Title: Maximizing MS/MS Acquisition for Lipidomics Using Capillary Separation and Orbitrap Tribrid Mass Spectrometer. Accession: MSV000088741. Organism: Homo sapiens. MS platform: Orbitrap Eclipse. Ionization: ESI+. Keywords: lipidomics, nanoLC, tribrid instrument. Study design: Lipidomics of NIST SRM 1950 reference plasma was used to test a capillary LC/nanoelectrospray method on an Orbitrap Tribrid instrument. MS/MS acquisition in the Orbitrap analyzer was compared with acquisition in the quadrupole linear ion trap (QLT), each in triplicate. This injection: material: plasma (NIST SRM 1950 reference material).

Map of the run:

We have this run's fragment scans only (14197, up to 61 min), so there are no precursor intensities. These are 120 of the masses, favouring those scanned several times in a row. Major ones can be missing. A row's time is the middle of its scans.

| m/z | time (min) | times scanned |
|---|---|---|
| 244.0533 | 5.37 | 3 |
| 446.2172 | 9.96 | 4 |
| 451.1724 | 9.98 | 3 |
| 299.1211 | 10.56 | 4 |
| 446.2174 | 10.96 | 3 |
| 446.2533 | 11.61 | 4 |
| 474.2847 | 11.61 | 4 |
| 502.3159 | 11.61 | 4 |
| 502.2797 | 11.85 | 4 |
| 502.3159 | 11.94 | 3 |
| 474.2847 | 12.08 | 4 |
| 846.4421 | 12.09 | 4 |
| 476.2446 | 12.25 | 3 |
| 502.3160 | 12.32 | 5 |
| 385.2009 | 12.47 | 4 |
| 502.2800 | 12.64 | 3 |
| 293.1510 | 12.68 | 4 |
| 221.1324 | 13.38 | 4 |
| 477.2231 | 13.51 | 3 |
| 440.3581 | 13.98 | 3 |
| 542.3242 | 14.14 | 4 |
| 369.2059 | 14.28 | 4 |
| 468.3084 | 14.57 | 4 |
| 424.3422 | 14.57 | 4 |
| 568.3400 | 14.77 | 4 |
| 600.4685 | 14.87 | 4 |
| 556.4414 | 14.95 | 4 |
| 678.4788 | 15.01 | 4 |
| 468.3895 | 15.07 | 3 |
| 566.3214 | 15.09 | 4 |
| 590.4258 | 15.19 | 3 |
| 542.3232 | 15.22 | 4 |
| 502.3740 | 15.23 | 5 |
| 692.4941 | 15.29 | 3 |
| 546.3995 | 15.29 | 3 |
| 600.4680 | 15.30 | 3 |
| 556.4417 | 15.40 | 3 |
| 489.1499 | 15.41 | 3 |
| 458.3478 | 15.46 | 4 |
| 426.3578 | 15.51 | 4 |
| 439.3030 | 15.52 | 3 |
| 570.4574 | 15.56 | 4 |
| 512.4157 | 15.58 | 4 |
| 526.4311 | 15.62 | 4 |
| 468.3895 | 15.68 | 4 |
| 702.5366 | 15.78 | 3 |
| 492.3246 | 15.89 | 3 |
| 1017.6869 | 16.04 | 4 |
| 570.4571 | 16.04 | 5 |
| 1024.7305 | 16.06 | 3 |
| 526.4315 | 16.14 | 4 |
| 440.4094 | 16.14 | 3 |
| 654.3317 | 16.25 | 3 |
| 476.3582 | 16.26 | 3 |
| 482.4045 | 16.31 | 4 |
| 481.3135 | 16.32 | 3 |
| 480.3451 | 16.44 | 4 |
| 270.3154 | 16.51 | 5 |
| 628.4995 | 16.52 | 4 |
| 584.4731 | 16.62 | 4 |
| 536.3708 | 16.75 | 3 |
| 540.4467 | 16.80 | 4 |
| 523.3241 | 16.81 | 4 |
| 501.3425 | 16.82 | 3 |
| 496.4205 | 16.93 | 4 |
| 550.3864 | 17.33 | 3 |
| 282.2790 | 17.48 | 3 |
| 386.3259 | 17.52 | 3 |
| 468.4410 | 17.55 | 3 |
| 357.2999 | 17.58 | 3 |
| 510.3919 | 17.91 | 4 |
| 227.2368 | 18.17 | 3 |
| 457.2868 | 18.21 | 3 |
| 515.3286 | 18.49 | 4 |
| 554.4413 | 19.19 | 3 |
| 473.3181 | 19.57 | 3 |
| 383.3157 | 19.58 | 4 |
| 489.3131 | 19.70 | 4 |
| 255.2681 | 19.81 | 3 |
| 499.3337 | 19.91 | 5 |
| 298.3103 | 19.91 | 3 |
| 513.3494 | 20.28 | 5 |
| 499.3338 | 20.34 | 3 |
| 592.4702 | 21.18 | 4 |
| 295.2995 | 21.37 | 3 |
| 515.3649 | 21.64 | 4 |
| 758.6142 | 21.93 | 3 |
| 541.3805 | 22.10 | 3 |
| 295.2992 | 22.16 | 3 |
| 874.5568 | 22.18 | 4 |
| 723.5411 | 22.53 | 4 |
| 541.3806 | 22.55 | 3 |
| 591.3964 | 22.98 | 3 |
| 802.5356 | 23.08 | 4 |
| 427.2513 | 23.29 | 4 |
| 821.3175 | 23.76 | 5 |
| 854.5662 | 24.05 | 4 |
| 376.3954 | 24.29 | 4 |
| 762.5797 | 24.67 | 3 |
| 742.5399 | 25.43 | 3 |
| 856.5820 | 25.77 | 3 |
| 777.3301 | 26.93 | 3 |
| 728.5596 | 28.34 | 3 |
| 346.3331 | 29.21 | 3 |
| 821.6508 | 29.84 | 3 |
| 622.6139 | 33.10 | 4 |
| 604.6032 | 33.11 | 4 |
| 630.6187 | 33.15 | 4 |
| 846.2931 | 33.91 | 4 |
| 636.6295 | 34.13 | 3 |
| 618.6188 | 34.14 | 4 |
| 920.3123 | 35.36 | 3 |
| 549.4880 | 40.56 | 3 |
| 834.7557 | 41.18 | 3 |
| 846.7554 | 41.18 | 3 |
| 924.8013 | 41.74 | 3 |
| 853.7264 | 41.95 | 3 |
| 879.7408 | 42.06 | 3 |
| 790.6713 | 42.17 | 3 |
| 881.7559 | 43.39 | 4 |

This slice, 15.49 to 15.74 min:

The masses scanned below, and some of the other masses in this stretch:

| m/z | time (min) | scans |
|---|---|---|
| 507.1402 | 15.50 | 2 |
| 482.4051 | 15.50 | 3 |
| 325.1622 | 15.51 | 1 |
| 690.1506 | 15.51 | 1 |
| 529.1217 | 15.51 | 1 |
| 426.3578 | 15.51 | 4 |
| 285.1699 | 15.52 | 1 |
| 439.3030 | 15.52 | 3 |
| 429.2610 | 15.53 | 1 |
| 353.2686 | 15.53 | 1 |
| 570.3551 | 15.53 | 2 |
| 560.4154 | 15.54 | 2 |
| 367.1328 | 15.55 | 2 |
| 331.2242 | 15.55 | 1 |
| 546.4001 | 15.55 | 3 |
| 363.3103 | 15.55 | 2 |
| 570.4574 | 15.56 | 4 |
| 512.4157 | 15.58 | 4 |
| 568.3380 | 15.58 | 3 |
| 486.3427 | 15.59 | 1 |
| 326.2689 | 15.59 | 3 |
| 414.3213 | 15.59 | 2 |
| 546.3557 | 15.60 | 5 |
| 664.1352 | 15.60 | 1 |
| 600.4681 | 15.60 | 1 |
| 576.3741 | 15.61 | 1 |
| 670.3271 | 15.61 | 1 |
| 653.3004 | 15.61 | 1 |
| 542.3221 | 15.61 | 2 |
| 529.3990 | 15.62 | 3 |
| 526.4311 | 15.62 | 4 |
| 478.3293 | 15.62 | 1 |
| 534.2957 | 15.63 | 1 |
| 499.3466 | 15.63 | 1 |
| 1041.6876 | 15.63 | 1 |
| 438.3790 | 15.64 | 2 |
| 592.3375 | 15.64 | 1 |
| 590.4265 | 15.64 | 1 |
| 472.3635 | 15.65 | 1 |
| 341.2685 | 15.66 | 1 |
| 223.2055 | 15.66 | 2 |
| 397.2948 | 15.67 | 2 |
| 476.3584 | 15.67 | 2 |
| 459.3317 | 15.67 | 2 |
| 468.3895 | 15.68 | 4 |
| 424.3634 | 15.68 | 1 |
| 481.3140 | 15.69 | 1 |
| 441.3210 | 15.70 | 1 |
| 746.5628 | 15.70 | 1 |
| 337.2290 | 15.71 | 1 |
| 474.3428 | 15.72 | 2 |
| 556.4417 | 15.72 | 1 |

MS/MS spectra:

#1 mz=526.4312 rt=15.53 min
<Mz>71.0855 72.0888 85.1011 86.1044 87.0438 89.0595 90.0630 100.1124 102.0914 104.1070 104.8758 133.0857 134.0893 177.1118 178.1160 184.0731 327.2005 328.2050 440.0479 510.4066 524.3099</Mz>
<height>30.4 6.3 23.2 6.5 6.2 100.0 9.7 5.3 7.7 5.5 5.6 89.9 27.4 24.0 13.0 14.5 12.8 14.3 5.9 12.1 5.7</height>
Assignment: C27H60NO8+; most likely C27H56O8 as [M+NH4]+. No structure assigned. Likely class: Organooxygen compounds.
Possible structures for C27H56O8 [M+NH4]+ (probability):
18% CCCCCCCCCCCCCOCCOCCOCCOCCOCCOCCOCCO
6% CCCCCCCCCCCC(C)OCCOCCOCCOCCOCCOCCOCCO (in silico)
76% something else
Peak assignments:
m/z 71.0855 C5H11+
m/z 85.1011 C6H13+
m/z 87.0438 C4H7O2+
m/z 327.2005 C14H31O8+

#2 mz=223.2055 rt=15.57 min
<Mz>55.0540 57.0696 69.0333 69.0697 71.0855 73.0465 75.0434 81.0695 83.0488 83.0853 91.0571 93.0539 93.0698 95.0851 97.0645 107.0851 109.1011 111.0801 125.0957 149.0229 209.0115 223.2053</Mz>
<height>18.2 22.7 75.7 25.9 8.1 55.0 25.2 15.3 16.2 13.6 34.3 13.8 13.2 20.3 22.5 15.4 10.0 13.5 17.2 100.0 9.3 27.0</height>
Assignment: C15H27O+; most likely C15H26O as [M+H]+. No structure assigned.
Peak assignments:
m/z 55.0540 C4H7+
m/z 57.0696 C4H9+
m/z 69.0333 C4H5O+
m/z 69.0697 C5H9+
m/z 71.0855 C5H11+
m/z 81.0695 C6H9+
m/z 83.0488 C5H7O+
m/z 83.0853 C6H11+
m/z 93.0698 C7H9+
m/z 95.0851 C7H11+
m/z 97.0645 C6H9O+
m/z 107.0851 C8H11+
m/z 109.1011 C8H13+
m/z 111.0801 C7H11O+
m/z 125.0957 C8H13O+ loss of C7H14
m/z 223.2053 C15H27O+ (precursor)

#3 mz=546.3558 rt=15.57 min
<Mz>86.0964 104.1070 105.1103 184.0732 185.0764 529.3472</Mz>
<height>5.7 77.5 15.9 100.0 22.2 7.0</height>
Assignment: lysophosphatidylcholine; LPC 20:3; C28H52NO7P; [M+H]+. Double-bond position and branching are not determined.
Peak assignments:
m/z 86.0964 C5H12N+
m/z 104.1070 C5H14NO+
m/z 184.0732 C5H15NO4P+

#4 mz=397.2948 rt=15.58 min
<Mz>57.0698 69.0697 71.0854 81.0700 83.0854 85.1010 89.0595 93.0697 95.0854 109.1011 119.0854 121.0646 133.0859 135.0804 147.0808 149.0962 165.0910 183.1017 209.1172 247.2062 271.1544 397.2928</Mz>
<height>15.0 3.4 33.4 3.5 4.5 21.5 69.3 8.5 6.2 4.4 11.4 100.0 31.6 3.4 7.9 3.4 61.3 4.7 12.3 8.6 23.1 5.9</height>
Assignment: C23H41O5+; most likely C23H40O5 as [M+H]+. No structure assigned.
Possible structures for C23H40O5 [M+H]+ (probability):
17% CCCCCCC(C)(C)c1ccc(OCCOCCOCCOCCO)cc1
15% nonoxynol 4, CCCCCCCCCc1ccc(OCCOCCOCCOCCO)cc1
68% something else
Peak assignments:
m/z 57.0698 C4H9+
m/z 71.0854 C5H11+
m/z 83.0854 C6H11+
m/z 85.1010 C6H13+
m/z 93.0697 C7H9+
m/z 95.0854 C7H11+
m/z 109.1011 C8H13+
m/z 119.0854 C9H11+
m/z 121.0646 C8H9O+
m/z 147.0808 C10H11O+
m/z 165.0910 C10H13O2+
m/z 183.1017 C10H15O3+
m/z 209.1172 C12H17O3+
m/z 397.2928 C23H41O5+ (precursor)

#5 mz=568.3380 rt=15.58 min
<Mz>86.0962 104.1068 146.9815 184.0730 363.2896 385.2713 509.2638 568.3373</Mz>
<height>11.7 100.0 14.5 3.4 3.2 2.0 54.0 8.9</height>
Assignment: C28H52NNaO7P+; most likely C28H52NO7P as [M+Na]+. No structure assigned. Likely class: Glycerophospholipids.
Peak assignments:
m/z 86.0962 C5H12N+
m/z 104.1068 C5H14NO+
m/z 146.9815 C2H5NaO4P+
m/z 509.2638 C25H43NaO7P+ loss of C3H9N
m/z 568.3373 C28H52NNaO7P+ (precursor)

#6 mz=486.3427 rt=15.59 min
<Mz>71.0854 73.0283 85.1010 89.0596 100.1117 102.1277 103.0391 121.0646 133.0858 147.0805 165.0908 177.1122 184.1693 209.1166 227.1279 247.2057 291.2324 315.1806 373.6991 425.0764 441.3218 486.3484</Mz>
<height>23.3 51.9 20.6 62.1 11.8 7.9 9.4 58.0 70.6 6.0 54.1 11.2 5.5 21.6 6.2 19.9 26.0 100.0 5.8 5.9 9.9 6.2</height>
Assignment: C26H48NO7+; most likely C26H44O7 as [M+NH4]+. No structure assigned.
Possible structures for C26H44O7 [M+NH4]+ (probability):
13% CCCCCCCCCc1ccc(OCCOCCOCCOCCOCCC(=O)O)cc1
87% something else
Peak assignments:
m/z 71.0854 C5H11+
m/z 73.0283 C3H5O2+
m/z 85.1010 C6H13+
m/z 103.0391 C4H7O3+
m/z 121.0646 C8H9O+
m/z 147.0805 C10H11O+
m/z 165.0908 C10H13O2+
m/z 184.1693 C11H22NO+
m/z 209.1166 C12H17O3+
m/z 227.1279 C12H19O4+
m/z 247.2057 C17H27O+

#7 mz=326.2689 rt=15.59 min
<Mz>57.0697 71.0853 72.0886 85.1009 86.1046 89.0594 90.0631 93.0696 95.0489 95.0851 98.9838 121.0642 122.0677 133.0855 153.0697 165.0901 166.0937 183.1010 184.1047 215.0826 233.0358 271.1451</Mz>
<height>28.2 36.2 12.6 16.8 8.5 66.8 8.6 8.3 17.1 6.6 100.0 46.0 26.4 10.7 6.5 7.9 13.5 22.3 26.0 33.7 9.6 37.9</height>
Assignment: Ion formula C19H36NO3+; adduct and structure open. A better scan would help confirm this. Much of the strong signal is not assigned to this ion.

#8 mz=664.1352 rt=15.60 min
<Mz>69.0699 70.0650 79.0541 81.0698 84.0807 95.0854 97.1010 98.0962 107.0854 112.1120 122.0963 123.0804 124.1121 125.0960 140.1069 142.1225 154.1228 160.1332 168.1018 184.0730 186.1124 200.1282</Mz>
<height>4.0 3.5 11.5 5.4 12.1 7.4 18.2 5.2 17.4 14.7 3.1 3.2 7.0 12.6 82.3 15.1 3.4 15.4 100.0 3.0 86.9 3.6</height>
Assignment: Ranked ion formulas (unconfirmed): C25H30NO20+, score 0.87. If C25H30NO20+: assigned ions: 186.1124 C9H16NO3+, 168.1018 C9H14NO2+, 160.1332 C8H18NO2+, 142.1225 C8H16NO+, 140.1069 C8H14NO+, 125.0960 C8H13O+, 124.1121 C8H14N+, 112.1120 C7H14N+, 107.0854 C8H11+, 98.0962 C6H12N+, 97.1010 C7H13+, 95.0854 C7H11+, 84.0807 C5H10N+, 81.0698 C6H9+, 79.0541 C6H7+, 69.0699 C5H9+.

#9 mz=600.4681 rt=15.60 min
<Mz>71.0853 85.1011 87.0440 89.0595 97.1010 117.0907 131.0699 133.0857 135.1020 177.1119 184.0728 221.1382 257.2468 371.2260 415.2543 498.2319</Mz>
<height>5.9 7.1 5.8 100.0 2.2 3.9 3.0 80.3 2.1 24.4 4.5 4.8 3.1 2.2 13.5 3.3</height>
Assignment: Tentatively Polidocanol, CCCCCCCCCCCCOCCOCCOCCOCCOCCOCCOCCOCCOCCO or a related isomer (C30H62O10, [M+NH4]+). Likely class: Organooxygen compounds.
Peak assignments:
m/z 71.0853 C5H11+
m/z 85.1011 C6H13+
m/z 87.0440 C4H7O2+
m/z 89.0595 C4H9O2+
m/z 133.0857 C6H13O3+
m/z 177.1119 C8H17O4+
m/z 221.1382 C10H21O5+

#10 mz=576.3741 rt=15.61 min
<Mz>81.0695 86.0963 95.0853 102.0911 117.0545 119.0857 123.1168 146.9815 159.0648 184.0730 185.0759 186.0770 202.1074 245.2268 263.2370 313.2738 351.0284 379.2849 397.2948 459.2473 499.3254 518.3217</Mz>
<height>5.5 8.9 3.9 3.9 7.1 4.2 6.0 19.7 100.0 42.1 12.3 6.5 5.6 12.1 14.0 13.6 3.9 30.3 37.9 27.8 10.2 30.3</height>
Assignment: Low-mass fragments fit 159.0648 C7H11O4+, 123.1168 C9H15+, 117.0545 C5H9O3+, 86.0963 C5H12N+, 81.0695 C6H9+.

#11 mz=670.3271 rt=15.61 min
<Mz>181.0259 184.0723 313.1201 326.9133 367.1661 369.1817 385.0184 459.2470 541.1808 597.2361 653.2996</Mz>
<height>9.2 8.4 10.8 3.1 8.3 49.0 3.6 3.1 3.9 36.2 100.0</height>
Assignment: C33H54NO9P2+; most likely C33H50O9P2 as [M+NH4]+. No structure assigned.
Peak assignments:
m/z 181.0259 C5H10O5P+
m/z 184.0723 C5H15NO4P+
m/z 313.1201 C15H22O5P+
m/z 367.1661 C19H28O5P+
m/z 369.1817 C19H30O5P+
m/z 597.2361 C29H43O9P2+ loss of C4H11N
m/z 653.2996 C33H51O9P2+ loss of NH3

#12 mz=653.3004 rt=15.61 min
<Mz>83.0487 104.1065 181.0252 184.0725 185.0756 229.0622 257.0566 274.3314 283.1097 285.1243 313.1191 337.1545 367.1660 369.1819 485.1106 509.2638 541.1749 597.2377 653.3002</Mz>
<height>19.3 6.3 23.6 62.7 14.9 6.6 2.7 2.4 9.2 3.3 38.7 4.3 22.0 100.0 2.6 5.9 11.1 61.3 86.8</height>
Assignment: Comes out with scan 11, and the two masses fit one molecule, C33H50O9P2, as [M+NH4]+ there and [M+H]+ here. Without that clue: Losses from the precursor: C4H8 to 597.2377. Low-mass fragments fit 104.1065 C5H14NO+, 83.0487 C5H7O+.

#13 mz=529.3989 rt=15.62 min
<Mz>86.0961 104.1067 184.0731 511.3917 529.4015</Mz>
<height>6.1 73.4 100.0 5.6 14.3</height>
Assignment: Ranked ion formulas (unconfirmed): C32H53N2O4+, score 0.67; C25H58N2O7P+, score 0.10. If C32H53N2O4+: peaks explained: 104.1067 C5H14NO+, 86.0961 C5H12N+.

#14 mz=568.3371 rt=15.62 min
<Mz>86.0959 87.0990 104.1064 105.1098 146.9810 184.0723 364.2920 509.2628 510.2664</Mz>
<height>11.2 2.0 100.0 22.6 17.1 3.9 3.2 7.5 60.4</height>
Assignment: Tentatively the lipid LPC 20:3 (C28H52NO7P, [M+Na]+).
Peak assignments:
m/z 86.0959 C5H12N+
m/z 104.1064 C5H14NO+
m/z 146.9810 C2H5NaO4P+
m/z 509.2628 C25H43NaO7P+ loss of C3H9N

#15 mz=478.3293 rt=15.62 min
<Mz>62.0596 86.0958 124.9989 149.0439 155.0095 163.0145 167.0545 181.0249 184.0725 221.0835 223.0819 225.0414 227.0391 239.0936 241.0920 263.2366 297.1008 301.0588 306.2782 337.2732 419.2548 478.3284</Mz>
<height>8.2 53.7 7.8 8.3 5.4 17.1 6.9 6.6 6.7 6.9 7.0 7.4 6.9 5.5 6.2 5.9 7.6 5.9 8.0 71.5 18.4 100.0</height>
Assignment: Tentatively the lipid LPC 16:0 (C24H50NO7P, [M+H-H2O]+). Another ion of the same compound would help confirm this.
Peak assignments:
m/z 62.0596 C2H8NO+
m/z 86.0958 C5H12N+
m/z 124.9989 C2H6O4P+
m/z 155.0095 C3H8O5P+
m/z 163.0145 C5H8O4P+
m/z 181.0249 C5H10O5P+
m/z 184.0725 C5H15NO4P+
m/z 263.2366 C18H31O+
m/z 306.2782 C20H36NO+
m/z 337.2732 C21H37O3+
m/z 419.2548 C21H40O6P+ loss of C3H9N
m/z 478.3284 C24H49NO6P+ (precursor)

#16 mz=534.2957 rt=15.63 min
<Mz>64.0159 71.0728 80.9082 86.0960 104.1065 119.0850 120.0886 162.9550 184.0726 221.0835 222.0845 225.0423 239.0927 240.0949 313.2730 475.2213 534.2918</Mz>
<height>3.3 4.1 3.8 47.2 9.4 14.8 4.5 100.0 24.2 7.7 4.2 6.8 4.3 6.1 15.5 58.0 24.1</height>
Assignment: C24H50KNO7P+; most likely C24H50NO7P as [M+K]+. No structure assigned. Likely class: Glycerophospholipids.
Peak assignments:
m/z 86.0960 C5H12N+
m/z 104.1065 C5H14NO+
m/z 119.0850 C9H11+
m/z 162.9550 C2H5KO4P+
m/z 313.2730 C19H37O3+
m/z 475.2213 C21H41KO7P+ loss of C3H9N
m/z 534.2918 C24H50KNO7P+ (precursor)

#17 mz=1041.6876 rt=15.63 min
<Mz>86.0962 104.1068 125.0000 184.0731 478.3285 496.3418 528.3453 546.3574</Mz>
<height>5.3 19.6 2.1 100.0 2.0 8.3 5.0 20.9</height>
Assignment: Low-mass fragments fit 104.1068 C5H14NO+, 86.0962 C5H12N+. Possible markers: 104.1068 (choline).

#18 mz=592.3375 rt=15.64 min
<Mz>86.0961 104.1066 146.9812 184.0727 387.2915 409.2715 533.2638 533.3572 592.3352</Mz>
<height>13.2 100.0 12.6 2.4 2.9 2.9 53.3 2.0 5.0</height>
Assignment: Tentatively the lipid LPC 22:5 (C30H52NO7P, [M+Na]+).
Peak assignments:
m/z 86.0961 C5H12N+
m/z 104.1066 C5H14NO+
m/z 146.9812 C2H5NaO4P+
m/z 533.2638 C27H43NaO7P+ loss of C3H9N
m/z 592.3352 C30H52NNaO7P+ (precursor)

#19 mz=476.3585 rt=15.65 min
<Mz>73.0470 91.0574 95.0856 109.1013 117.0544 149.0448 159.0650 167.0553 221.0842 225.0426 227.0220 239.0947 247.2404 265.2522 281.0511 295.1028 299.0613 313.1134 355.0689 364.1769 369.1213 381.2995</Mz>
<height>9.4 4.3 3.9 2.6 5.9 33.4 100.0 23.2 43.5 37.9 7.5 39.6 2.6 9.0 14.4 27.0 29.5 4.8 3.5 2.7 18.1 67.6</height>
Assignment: Low-mass fragments fit 159.0650 C7H11O4+, 117.0544 C5H9O3+.

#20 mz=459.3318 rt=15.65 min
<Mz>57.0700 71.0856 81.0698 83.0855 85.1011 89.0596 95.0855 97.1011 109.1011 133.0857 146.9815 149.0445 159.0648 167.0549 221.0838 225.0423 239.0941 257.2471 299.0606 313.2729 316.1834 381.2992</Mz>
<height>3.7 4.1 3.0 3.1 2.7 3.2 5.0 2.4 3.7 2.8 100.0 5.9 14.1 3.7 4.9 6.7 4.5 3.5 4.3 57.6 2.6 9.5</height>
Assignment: Ion formula probably C25H47O7+. Another ion of the same compound would help confirm this. Much of the strong signal is not assigned to this ion.

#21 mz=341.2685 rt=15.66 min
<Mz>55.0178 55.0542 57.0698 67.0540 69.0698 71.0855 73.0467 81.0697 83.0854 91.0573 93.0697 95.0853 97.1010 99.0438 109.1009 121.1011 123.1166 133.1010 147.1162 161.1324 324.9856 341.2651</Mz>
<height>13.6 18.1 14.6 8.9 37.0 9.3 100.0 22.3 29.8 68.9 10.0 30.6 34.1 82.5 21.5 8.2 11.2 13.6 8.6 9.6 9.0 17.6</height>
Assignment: C20H37O4+; most likely C20H36O4 as [M+H]+. No structure assigned.
Peak assignments:
m/z 55.0178 C3H3O+
m/z 55.0542 C4H7+
m/z 57.0698 C4H9+
m/z 67.0540 C5H7+
m/z 69.0698 C5H9+
m/z 71.0855 C5H11+
m/z 81.0697 C6H9+
m/z 83.0854 C6H11+
m/z 93.0697 C7H9+
m/z 95.0853 C7H11+
m/z 97.1010 C7H13+
m/z 99.0438 C5H7O2+
m/z 109.1009 C8H13+
m/z 121.1011 C9H13+
m/z 123.1166 C9H15+
m/z 133.1010 C10H13+
m/z 147.1162 C11H15+
m/z 161.1324 C12H17+
m/z 341.2651 C20H37O4+ (precursor)

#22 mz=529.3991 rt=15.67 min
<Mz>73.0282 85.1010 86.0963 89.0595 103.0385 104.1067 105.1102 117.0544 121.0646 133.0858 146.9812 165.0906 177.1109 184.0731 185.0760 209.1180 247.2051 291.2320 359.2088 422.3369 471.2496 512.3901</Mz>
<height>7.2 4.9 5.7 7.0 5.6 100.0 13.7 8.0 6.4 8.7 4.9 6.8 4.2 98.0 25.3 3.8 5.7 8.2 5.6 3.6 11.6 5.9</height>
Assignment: Ranked ion formulas (unconfirmed): C32H53N2O4+, score 0.10. Low-mass fragments fit 133.0858 C6H13O3+, 121.0646 C8H9O+, 117.0544 C5H9O3+, 104.1067 C5H14NO+, 103.0385 C4H7O3+, 89.0595 C4H9O2+, 86.0963 C5H12N+, 73.0282 C3H5O2+. Possible markers: 104.1067 (choline).

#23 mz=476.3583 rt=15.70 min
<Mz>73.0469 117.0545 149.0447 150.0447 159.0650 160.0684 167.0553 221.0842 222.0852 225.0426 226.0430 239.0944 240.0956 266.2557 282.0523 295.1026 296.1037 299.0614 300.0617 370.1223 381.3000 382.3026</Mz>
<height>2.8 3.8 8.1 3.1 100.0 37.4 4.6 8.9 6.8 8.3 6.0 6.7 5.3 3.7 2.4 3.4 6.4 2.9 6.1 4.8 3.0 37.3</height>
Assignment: Reads as siloxane background ion. A better scan would help confirm this.

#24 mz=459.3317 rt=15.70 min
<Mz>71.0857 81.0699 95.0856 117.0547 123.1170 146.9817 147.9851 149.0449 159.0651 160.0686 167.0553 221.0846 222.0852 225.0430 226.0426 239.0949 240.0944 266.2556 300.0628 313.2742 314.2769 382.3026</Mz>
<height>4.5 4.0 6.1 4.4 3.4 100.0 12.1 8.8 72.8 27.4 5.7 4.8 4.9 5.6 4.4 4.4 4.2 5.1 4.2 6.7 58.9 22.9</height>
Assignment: Ion formula C25H47O7+; adduct and structure open. Another ion of the same compound would help confirm this. Much of the strong signal is not assigned to this ion.

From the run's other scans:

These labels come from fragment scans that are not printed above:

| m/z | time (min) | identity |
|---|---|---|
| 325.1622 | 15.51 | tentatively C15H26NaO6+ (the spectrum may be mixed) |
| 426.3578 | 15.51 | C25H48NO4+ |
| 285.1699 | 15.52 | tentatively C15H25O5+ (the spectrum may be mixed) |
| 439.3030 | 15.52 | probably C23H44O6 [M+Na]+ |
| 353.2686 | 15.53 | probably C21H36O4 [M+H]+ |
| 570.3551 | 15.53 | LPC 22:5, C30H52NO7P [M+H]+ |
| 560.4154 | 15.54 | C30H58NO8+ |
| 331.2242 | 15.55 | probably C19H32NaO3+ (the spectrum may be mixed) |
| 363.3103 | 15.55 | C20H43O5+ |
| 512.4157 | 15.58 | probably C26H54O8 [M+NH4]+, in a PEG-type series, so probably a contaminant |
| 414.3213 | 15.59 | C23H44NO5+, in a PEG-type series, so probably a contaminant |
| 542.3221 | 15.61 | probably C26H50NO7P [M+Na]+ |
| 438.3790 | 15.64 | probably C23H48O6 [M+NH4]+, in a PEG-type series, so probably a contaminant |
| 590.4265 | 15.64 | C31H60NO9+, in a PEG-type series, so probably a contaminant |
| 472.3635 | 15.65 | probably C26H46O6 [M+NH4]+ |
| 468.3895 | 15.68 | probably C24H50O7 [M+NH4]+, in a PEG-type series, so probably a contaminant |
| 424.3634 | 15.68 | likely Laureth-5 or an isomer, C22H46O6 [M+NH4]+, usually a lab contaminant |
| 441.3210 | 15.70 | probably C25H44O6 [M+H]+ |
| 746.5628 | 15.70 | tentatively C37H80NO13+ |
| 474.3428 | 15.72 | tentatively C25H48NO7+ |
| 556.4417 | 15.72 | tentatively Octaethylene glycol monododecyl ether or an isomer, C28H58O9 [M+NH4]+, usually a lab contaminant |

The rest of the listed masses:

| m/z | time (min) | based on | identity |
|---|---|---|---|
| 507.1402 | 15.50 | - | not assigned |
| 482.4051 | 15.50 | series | probably an ethoxylated polymer, in a series 44.026 Da apart in neutral mass |
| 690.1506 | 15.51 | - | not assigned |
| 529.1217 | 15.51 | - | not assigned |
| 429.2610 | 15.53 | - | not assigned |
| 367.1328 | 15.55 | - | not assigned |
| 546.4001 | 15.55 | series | probably an ethoxylated polymer, in a series 44.026 Da apart in neutral mass |
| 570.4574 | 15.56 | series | probably an ethoxylated polymer, in a series 44.026 Da apart in neutral mass |
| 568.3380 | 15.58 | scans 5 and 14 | tentatively LPC 20:3, C28H52NO7P [M+Na]+ |
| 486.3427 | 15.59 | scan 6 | probably C26H44O7 [M+NH4]+ |
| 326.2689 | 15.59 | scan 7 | probably C19H36NO3+ (the spectrum may be mixed) |
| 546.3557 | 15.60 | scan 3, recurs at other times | LPC 20:3, C28H52NO7P [M+H]+ (perhaps background, or a peak's tail) |
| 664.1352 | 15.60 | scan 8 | not assigned |
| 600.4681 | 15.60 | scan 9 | tentatively Polidocanol or an isomer, C30H62O10 [M+NH4]+, usually a lab contaminant |
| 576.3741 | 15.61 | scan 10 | not assigned |
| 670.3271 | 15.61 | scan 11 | probably C33H50O9P2 [M+NH4]+ |
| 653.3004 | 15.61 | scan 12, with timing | probably [M+H]+ of the molecule that gives 670.3271 (C33H50O9P2) |
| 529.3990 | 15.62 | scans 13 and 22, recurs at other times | not assigned (perhaps background, or a peak's tail) |
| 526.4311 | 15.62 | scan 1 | probably C27H56O8 [M+NH4]+, in a PEG-type series, so probably a contaminant |
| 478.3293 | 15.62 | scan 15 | tentatively LPC 16:0, C24H50NO7P [M+H-H2O]+ |
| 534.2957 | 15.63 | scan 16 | probably C24H50NO7P [M+K]+ |
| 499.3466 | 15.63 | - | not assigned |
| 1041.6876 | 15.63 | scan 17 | not assigned |
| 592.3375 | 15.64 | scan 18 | tentatively LPC 22:5, C30H52NO7P [M+Na]+ |
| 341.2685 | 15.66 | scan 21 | probably C20H36O4 [M+H]+ |
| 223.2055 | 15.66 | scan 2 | probably C15H26O [M+H]+ |
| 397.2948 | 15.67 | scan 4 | probably C23H40O5 [M+H]+ |
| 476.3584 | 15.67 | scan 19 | not assigned |
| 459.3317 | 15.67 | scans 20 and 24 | tentatively C25H47O7+ (the spectrum may be mixed) |
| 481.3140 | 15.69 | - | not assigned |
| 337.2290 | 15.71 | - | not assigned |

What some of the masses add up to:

- At 15.61 min, 2 masses probably come from one molecule, C33H50O9P2: 670.3271 [M+NH4]+ and 653.3004 [M+H]+.